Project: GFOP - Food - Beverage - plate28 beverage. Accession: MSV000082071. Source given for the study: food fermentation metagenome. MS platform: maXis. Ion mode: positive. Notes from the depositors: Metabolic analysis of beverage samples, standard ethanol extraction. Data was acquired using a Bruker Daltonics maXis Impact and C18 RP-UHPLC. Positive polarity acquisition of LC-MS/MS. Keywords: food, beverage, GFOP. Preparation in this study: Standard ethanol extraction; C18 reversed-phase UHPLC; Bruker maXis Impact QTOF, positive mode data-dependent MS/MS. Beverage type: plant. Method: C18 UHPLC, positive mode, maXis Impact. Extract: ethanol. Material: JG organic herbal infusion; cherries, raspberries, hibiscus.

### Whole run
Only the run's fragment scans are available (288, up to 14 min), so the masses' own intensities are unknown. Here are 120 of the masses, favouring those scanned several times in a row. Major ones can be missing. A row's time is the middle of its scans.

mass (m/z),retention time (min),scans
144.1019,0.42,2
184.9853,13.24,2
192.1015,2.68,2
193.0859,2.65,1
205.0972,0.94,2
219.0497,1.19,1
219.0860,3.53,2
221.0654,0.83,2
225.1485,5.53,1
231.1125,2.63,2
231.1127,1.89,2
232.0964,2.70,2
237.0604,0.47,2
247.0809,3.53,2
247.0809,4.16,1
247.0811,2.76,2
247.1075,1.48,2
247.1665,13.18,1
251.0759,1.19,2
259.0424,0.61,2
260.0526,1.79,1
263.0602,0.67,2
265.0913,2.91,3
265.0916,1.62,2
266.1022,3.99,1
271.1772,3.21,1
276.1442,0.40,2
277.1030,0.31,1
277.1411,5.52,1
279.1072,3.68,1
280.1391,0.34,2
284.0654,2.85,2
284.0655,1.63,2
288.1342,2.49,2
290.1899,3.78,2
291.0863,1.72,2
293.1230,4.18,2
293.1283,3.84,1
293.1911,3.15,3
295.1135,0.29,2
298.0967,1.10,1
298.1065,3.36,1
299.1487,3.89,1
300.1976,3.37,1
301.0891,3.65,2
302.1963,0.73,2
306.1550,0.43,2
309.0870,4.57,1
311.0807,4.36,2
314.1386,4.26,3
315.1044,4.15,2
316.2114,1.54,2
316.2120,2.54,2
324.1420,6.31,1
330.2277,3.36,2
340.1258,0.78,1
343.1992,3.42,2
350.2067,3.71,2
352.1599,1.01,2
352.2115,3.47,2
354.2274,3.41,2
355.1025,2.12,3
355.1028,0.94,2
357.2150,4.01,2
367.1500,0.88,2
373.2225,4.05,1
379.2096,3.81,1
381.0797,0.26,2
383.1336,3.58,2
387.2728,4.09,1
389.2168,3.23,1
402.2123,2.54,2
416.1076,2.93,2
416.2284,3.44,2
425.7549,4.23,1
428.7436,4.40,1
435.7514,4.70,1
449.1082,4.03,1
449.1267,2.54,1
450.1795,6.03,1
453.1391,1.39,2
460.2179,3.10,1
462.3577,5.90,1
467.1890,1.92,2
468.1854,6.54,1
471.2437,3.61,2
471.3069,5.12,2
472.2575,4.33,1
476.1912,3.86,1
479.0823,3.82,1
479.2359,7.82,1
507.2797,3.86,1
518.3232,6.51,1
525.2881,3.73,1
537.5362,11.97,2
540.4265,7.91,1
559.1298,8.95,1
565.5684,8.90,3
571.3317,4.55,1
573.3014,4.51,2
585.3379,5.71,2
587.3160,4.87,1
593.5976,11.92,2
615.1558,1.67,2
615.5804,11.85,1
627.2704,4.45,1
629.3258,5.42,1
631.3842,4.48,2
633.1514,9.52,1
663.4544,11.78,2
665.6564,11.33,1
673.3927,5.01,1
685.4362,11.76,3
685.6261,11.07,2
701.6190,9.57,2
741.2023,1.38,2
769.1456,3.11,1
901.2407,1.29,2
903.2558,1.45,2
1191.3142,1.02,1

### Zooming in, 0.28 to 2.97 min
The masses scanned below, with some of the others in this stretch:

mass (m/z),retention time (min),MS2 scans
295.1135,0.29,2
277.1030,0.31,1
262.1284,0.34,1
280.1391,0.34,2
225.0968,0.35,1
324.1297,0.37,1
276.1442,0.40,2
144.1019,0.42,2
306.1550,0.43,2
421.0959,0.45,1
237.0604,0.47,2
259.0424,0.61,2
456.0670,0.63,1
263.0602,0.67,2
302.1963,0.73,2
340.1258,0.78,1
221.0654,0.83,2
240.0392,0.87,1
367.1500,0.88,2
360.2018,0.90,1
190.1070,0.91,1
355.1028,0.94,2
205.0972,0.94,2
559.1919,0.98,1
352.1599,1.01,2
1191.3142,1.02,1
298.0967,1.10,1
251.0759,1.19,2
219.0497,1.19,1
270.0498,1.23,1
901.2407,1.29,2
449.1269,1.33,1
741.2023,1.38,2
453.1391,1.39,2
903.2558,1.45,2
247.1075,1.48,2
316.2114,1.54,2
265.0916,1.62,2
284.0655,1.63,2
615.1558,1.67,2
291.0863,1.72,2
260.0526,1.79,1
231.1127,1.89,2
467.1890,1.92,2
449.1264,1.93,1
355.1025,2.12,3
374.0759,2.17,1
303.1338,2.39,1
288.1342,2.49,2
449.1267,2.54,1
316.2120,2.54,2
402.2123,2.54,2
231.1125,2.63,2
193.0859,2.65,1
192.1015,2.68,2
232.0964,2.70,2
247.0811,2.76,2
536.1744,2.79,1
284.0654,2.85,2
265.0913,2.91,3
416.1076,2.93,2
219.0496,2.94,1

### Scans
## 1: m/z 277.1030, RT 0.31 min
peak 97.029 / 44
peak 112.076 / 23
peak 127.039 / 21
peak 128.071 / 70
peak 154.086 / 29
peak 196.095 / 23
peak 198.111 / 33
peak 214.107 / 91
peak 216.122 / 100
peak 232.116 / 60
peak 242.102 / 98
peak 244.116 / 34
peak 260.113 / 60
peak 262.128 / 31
Ion formula C10H17N2O7+; adduct and structure open. Another ion of the same compound would help confirm this.

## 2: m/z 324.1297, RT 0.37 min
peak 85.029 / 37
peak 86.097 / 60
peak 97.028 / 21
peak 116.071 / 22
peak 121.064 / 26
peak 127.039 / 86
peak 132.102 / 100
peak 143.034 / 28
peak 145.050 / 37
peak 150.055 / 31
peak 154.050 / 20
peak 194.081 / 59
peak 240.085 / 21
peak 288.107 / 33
Fragments with one fitting formula: 154.050 C7H8NO3+, 150.055 C8H8NO2+, 145.050 C6H9O4+, 143.034 C6H7O4+, 132.102 C6H14NO2+, 127.039 C6H7O3+, 116.071 C5H10NO2+, 97.028 C5H5O2+. No confident formula. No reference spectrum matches.

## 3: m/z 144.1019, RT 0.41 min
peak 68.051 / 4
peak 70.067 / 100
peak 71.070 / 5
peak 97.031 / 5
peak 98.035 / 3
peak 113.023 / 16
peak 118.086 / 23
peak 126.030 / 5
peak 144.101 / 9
Best ion formula, uncertain: C7H14NO2+. Some main peaks are unassigned, so the spectrum may be mixed.

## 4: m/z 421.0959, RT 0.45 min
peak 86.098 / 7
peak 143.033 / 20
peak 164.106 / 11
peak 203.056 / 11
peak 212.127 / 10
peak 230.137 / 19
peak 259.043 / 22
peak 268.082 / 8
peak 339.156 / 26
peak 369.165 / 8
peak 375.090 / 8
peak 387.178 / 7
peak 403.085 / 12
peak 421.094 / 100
Losses from the precursor: H2O to 403.085, CH2O2 to 375.090, C6H10O5 to 259.043. No confident formula. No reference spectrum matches.

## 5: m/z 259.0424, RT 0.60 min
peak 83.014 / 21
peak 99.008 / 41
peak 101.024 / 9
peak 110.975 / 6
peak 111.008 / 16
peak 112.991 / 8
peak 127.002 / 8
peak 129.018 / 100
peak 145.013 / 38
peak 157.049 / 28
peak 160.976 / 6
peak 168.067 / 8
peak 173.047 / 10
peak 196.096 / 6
Fragments with one fitting formula: 145.013 C5H5O5+, 129.018 C5H5O4+. No confident formula. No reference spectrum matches.

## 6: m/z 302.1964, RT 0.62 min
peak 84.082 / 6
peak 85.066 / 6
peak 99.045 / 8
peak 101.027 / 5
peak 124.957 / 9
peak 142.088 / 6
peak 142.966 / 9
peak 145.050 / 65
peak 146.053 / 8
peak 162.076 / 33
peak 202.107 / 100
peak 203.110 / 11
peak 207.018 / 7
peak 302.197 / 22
Best ion formula, uncertain: C15H28NO5+. This scan alone may not settle the call. Confidence 0.82.
Assigned peaks:
- 302.197 C15H28NO5+ (precursor)
- 202.107 C9H16NO4+
- 162.076 C6H12NO4+
- 145.050 C6H9O4+
- 99.045 C5H7O2+
- 85.066 C5H9O+
Candidates for C15H27NO5 [M+H]+, with the chance of each:
- CC1(C)CC(O)CC(C)(C)N1CCOC(=O)CCOC=O, p=15%
- CC1(C)CC(O)CC(C)(C)N1CCOC(=O)CCC(=O)O, p=8%
- not listed, p=77%

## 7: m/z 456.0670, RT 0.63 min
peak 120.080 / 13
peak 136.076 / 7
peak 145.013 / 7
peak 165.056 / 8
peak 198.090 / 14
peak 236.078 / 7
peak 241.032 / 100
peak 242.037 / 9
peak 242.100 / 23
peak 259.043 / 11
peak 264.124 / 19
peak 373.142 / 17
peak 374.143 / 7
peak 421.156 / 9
Fragments with one fitting formula: 145.013 C5H5O5+, 136.076 C8H10NO+. No confident formula. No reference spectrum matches.

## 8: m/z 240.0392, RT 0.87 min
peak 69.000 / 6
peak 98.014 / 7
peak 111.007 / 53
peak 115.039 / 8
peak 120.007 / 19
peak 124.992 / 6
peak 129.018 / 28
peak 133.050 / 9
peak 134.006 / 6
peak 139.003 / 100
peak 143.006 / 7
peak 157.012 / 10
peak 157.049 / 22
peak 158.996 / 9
Fragments with one fitting formula: 133.050 C6H5N4+. No confident formula. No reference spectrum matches.

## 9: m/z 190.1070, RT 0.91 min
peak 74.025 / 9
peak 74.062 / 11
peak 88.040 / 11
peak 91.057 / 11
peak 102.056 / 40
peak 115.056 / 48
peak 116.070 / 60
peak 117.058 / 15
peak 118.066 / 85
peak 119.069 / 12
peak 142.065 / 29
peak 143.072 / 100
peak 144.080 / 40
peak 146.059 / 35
Best ion formula, uncertain: C8H16NO4+.

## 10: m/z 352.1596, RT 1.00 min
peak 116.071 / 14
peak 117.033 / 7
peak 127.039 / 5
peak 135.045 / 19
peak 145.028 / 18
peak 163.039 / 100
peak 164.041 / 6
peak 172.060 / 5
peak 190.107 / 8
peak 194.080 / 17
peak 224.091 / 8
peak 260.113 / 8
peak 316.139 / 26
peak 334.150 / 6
Losses from the precursor: 2 H2O to 316.139. Fragments with one fitting formula: 172.060 C7H10NO4+, 127.039 C6H7O3+. No confident formula. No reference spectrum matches.

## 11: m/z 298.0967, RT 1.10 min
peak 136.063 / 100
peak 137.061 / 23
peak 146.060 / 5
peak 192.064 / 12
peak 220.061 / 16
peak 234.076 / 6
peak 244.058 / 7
Best ion formula, uncertain: C11H16N5O3S+. Confidence 0.62.
Assigned peaks:
- 192.064 C8H8N4O2+•
- 146.060 C9H8NO+
- 136.063 C5H6N5+
Candidates for C11H15N5O3S [M+H]+, with the chance of each:
- 5'-methylthioadenosine, CSCC1OC(n2cnc3c(N)ncnc32)C(O)C1O, p=19%
- not listed, p=81%

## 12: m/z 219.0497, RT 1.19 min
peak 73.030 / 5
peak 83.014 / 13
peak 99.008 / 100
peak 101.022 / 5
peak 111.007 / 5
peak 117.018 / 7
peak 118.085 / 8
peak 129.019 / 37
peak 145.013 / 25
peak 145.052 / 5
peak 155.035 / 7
C8H11O7+; most likely C8H10O7 as [M+H]+. No structure assigned. Confidence 0.86.
Assigned peaks:
- 145.013 C5H5O5+ (loss of C3H6O2)
- 129.019 C5H5O4+ (loss of C3H6O3)
- 117.018 C4H5O4+
- 111.007 C5H3O3+
- 99.008 C4H3O3+

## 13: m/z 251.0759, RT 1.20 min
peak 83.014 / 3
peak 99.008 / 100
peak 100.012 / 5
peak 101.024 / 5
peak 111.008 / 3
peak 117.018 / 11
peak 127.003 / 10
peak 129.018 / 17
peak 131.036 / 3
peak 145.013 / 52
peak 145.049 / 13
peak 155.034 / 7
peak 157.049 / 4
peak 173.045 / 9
C9H15O8+; most likely C9H14O8 as [M+H]+. No structure assigned. Confidence 0.86.
Assigned peaks:
- 173.045 C7H9O5+ (loss of C2H6O3)
- 157.049 C7H9O4+ (loss of C2H6O4)
- 155.034 C7H7O4+
- 145.049 C6H9O4+
- 145.013 C5H5O5+
- 129.018 C5H5O4+
- 127.003 C5H3O4+
- 117.018 C4H5O4+
- 101.024 C4H5O3+
- 99.008 C4H3O3+

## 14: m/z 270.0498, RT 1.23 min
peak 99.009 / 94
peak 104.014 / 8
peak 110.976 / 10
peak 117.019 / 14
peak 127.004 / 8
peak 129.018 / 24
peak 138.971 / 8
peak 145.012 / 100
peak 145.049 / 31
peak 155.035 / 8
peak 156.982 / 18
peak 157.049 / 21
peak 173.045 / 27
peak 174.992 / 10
Fragments with one fitting formula: 129.018 C5H5O4+. No confident formula. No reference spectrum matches.

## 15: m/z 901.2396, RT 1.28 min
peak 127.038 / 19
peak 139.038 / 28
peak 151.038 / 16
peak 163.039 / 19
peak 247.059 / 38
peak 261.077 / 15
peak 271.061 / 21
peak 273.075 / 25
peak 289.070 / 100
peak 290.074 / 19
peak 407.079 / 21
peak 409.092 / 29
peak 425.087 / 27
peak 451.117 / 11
No confident formula. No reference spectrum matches.

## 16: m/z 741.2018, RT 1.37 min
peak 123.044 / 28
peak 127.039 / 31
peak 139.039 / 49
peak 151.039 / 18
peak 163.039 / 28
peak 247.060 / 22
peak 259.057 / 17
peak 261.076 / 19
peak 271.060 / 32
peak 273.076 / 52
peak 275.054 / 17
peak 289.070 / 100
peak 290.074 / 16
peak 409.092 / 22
C36H37O17+; most likely C36H36O17 as [M+H]+. No structure assigned. Confidence 0.96. Class: Flavonoids.
Assigned peaks:
- 409.092 C22H17O8+
- 289.070 C15H13O6+
- 275.054 C14H11O6+
- 273.076 C15H13O5+
- 271.060 C15H11O5+
- 261.076 C14H13O5+
- 247.060 C13H11O5+
- 163.039 C9H7O3+
- 151.039 C8H7O3+
- 139.039 C7H7O3+
- 127.039 C6H7O3+
- 123.044 C7H7O2+
Candidates for C36H36O17 [M+H]+, with the chance of each:
- 7-O-Glucopyranosylcatechin-(4alpha->8)-catechin, OCC1OC(Oc2cc(O)c3c(c2)OC(c2ccc(O)c(O)c2)C(O)C3c2c(O)cc(O)c3c2OC(c2ccc(O)c(O)c2)C(O)C3)C(O)C(O)C1O, p=6%
- OCC1OC(OC2C(c3ccc(O)c(O)c3)Oc3cc(O)cc(O)c3C2c2c(O)cc(O)c3c2OC(c2ccc(O)c(O)c2)C(O)C3)C(O)C(O)C1O, p=5%
- not listed, p=89%

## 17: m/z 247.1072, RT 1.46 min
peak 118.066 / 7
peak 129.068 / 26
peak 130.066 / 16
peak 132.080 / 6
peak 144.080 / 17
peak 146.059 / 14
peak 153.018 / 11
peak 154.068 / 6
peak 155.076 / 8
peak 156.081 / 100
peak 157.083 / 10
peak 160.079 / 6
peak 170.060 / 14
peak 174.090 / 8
Fragments with one fitting formula: 156.081 C11H10N+, 144.080 C10H10N+. Tentative formulas, best first: C13H15N2O3+ 0.35. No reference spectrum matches.

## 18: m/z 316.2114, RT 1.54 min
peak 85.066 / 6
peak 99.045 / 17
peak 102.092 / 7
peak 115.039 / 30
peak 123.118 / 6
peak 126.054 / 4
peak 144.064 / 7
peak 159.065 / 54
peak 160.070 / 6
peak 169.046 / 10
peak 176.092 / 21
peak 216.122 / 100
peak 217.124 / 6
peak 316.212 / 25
[M+H]+ of C16H29NO5; best candidate, uncertain: COC(=O)CCC(=O)OCCN1C(C)(C)CC(O)CC1(C)C. Confidence 0.64.
Assigned peaks:
- 316.212 C16H30NO5+ (precursor)
- 216.122 C10H18NO4+
- 176.092 C7H14NO4+
- 159.065 C7H11O4+
- 126.054 C6H8NO2+
- 123.118 C9H15+
- 115.039 C5H7O3+
- 102.092 C5H12NO+
- 99.045 C5H7O2+
Candidates for C16H29NO5 [M+H]+, with the chance of each:
- COC(=O)CCC(=O)OCCN1C(C)(C)CC(O)CC1(C)C, p=64%
- C=C(CC(=O)OC)OOCCN1C(C)(C)CC(O)CC1(C)C, p=6%
- COC(=O)CCC(=O)OCCN1C(C)(C)CCC(O)C1(C)C, p=3%
- not listed, p=27%

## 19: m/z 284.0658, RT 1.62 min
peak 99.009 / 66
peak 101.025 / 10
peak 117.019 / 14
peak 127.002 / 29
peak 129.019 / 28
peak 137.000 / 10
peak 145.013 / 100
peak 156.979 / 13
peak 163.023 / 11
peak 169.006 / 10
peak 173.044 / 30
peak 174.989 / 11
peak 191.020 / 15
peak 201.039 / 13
Fragments with one fitting formula: 173.044 C7H9O5+, 145.013 C5H5O5+, 127.002 C5H3O4+. No confident formula. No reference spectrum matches.

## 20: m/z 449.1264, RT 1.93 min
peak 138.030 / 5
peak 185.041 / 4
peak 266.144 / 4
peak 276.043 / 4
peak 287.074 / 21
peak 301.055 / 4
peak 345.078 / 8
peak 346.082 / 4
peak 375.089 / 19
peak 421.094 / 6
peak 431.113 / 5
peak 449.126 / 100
Losses from the precursor: C2H4 to 421.094, C6H10O5 to 287.074. Fragments with one fitting formula: 138.030 C5H4N3O2+. No confident formula. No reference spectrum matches.

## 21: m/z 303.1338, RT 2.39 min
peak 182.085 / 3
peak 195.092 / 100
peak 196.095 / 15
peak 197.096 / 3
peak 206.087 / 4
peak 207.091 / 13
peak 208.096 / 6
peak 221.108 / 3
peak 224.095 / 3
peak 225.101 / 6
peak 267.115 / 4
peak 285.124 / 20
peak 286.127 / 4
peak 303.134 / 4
[M+H]+ of C16H18N2O4; best candidate, uncertain: Aspergillspin B, OCC(O)C(O)CC(O)c1nccc2c1[nH]c1ccccc12. Confidence 0.63. Class: Harmala alkaloids.
Assigned peaks:
- 303.134 C16H19N2O4+ (precursor)
- 225.101 C14H13N2O+ (loss of C2H6O3)
- 207.091 C14H11N2+
- 195.092 C13H11N2+
Candidates for C16H18N2O4 [M+H]+, with the chance of each:
- Aspergillspin B, OCC(O)C(O)CC(O)c1nccc2c1[nH]c1ccccc12, p=63%
- not listed, p=37%

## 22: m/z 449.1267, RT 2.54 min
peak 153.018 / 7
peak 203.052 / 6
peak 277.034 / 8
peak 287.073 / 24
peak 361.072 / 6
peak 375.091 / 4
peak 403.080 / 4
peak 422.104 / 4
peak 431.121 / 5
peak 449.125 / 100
Best ion formula, uncertain: C16H26NaO13+. Confidence 0.66.
Assigned peaks:
- 449.125 C16H26NaO13+ (precursor)
- 375.091 C15H19O11+
- 287.073 C10H16NaO8+
- 277.034 C13H9O7+
- 203.052 C6H12NaO6+
- 153.018 C7H5O4+
Candidates for C16H26O13 [M+Na]+, with the chance of each:
- 2,3-Di-O-acyltrehalose, CC(=O)OC1C(OC2OC(CO)C(O)C(O)C2O)OC(CO)C(O)C1OC(C)=O, p=11%
- C=CCOC(=O)OC1C(O)C(CO)OC(OC2(CO)OC(CO)C(O)C2O)C1O, p=3%
- C=CCOC(=O)OCC1OC(CO)(OC2OC(CO)C(O)C(O)C2O)C(O)C1O, p=3%
- not listed, p=83%

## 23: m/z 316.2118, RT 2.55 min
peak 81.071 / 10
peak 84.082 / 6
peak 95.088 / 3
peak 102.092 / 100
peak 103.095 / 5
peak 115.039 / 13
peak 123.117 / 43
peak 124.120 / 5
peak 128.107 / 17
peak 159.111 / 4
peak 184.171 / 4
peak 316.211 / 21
Best ion formula, uncertain: C16H30NO5+. This spectrum alone may not be enough to confirm it. Confidence 0.82.
Assigned peaks:
- 316.211 C16H30NO5+ (precursor)
- 128.107 C7H14NO+
- 123.117 C9H15+
- 115.039 C5H7O3+
- 102.092 C5H12NO+
Candidates for C16H29NO5 [M+H]+, with the chance of each:
- COC(=O)CCC(=O)OCCN1C(C)(C)CC(O)CC1(C)C, p=20%
- C=C(CC(=O)OC)OOCCN1C(C)(C)CC(O)CC1(C)C, p=9%
- COC(=O)CCC(=O)OCCN1C(C)(C)CCC(O)C1(C)C, p=3%
- not listed, p=68%

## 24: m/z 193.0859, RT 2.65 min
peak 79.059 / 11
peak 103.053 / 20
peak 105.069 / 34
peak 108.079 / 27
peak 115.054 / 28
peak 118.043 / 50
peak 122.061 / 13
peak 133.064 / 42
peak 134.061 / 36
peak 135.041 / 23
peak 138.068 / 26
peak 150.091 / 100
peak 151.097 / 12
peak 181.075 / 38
Ion formula C11H13O3+; adduct and structure open.

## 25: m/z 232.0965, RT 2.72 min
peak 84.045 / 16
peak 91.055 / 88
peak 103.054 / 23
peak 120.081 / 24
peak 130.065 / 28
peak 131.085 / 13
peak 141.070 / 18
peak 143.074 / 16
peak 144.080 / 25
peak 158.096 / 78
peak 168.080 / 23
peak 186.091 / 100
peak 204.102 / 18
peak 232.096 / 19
C13H14NO3+; most likely C13H13NO3 as [M+H]+. No structure assigned. Confidence 0.80.
Assigned peaks:
- 232.096 C13H14NO3+ (precursor)
- 204.102 C12H14NO2+ (loss of CO)
- 186.091 C12H12NO+ (loss of CH2O2)
- 168.080 C12H10N+ (loss of CH2O2 + H2O)
- 158.096 C11H12N+ (loss of C2H2O3)
- 144.080 C10H10N+ (loss of C3H4O3)
- 143.074 C10H9N+•
- 141.070 C11H9+ (loss of C2H5NO3)
- 131.085 C10H11+
- 130.065 C9H8N+
- 120.081 C8H10N+
- 103.054 C8H7+
Candidates for C13H13NO3 [M+H]+, with the chance of each:
- O=C(O)C(Cc1ccccc1)N1CC=CC1=O (in silico), p=9%
- O=C(O)C1CCC(=O)N1C=Cc1ccccc1 (in silico), p=4%
- 1-benzyl-3-oxa-8-azabicyclo[3.2.1]octane-2,4-dione, O=C1OC(=O)C2(Cc3ccccc3)CCC1N2, p=4%
- not listed, p=83%

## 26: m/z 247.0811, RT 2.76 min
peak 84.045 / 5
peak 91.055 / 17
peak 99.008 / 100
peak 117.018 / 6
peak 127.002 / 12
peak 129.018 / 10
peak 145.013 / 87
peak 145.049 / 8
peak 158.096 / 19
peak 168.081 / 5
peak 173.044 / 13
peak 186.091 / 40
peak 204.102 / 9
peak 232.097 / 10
Fragments with one fitting formula: 145.013 C5H5O5+, 129.018 C5H5O4+, 127.002 C5H3O4+, 117.018 C4H5O4+, 84.045 C4H6NO+. No confident formula. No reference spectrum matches.

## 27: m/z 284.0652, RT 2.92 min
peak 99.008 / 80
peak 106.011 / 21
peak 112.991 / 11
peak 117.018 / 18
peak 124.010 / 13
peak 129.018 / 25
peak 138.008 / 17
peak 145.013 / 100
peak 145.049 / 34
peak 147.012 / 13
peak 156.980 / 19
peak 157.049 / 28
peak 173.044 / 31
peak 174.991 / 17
Losses from the precursor: C6H10O4 to 138.008. Fragments with one fitting formula: 145.049 C6H9O4+, 129.018 C5H5O4+, 117.018 C4H5O4+. No confident formula. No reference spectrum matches.

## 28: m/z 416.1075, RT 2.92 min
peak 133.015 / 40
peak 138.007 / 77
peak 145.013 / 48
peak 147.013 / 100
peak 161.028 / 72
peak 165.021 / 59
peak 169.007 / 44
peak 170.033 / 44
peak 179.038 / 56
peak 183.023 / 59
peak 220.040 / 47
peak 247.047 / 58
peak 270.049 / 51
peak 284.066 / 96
Losses from the precursor: C5H8O4 to 284.066, C6H10O4 to 270.049. No confident formula. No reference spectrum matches.

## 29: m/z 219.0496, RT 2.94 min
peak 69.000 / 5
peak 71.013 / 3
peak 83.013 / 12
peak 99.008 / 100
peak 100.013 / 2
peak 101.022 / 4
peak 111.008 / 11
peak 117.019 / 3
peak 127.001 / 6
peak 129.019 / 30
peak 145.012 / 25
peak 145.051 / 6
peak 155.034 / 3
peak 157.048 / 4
Best ion formula, uncertain: C8H11O7+. This spectrum alone may not be enough to confirm it. Confidence 0.67.
Assigned peaks:
- 129.019 C5H5O4+ (loss of C3H6O3)
- 111.008 C5H3O3+
- 99.008 C4H3O3+
- 83.013 C4H3O2+

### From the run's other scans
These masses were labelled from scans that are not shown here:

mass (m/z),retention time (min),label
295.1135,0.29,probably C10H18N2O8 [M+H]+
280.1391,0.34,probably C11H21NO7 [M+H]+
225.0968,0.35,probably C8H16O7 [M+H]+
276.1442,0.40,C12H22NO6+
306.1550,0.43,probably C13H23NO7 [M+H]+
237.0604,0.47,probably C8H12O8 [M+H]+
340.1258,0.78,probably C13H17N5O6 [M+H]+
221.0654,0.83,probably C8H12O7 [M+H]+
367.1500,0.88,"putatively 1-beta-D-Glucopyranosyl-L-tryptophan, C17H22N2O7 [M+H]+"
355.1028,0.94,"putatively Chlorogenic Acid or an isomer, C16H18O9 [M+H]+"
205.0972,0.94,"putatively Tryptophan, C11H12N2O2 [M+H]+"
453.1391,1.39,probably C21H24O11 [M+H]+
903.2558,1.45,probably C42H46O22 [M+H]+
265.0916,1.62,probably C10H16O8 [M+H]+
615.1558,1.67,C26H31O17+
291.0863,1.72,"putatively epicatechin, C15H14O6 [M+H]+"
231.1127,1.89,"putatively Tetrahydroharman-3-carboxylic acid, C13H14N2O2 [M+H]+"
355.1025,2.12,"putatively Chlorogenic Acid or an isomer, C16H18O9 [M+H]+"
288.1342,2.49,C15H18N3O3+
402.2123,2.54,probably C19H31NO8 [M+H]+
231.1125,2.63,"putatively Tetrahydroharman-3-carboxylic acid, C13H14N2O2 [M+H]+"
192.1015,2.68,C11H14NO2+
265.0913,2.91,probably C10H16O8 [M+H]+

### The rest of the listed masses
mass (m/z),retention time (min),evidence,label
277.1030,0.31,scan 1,probably C10H17N2O7+
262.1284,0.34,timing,probably [M+H-H2O]+ of the molecule that gives 280.1391 (C11H21NO7)
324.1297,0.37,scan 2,unlabelled
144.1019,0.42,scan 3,tentatively C7H14NO2+ (the spectrum may be mixed)
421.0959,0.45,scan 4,unlabelled
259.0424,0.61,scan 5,unlabelled
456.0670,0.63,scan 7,unlabelled
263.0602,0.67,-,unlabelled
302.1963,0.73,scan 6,tentatively C15H28NO5+
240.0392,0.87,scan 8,unlabelled
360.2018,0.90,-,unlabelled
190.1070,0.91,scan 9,tentatively C8H16NO4+
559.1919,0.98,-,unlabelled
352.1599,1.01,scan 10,unlabelled
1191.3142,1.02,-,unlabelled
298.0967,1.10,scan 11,tentatively C11H16N5O3S+
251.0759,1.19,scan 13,probably C9H14O8 [M+H]+
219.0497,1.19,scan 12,probably C8H10O7 [M+H]+
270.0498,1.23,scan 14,unlabelled
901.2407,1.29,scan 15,unlabelled
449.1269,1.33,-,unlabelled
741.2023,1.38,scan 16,probably C36H36O17 [M+H]+
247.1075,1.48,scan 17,unlabelled
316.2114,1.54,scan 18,"tentatively COC(=O)CCC(=O)OCCN1C(C)(C)CC(O)CC1(C)C, C16H29NO5 [M+H]+, usually a lab contaminant"
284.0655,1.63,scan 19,unlabelled
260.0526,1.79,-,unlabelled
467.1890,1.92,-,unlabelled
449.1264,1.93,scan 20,unlabelled
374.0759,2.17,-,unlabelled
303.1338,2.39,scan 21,"tentatively Aspergillspin B, C16H18N2O4 [M+H]+"
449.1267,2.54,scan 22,tentatively C16H26NaO13+
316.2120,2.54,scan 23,tentatively C16H30NO5+
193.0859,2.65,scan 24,probably C11H13O3+
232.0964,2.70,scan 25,probably C13H13NO3 [M+H]+
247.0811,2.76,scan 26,unlabelled
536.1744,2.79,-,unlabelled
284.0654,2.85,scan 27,unlabelled
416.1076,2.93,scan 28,unlabelled
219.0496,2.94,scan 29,tentatively C8H11O7+

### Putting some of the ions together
- At 0.34 min, 2 masses probably come from one molecule, C11H21NO7: 280.1391 [M+H]+ and 262.1284 [M+H-H2O]+.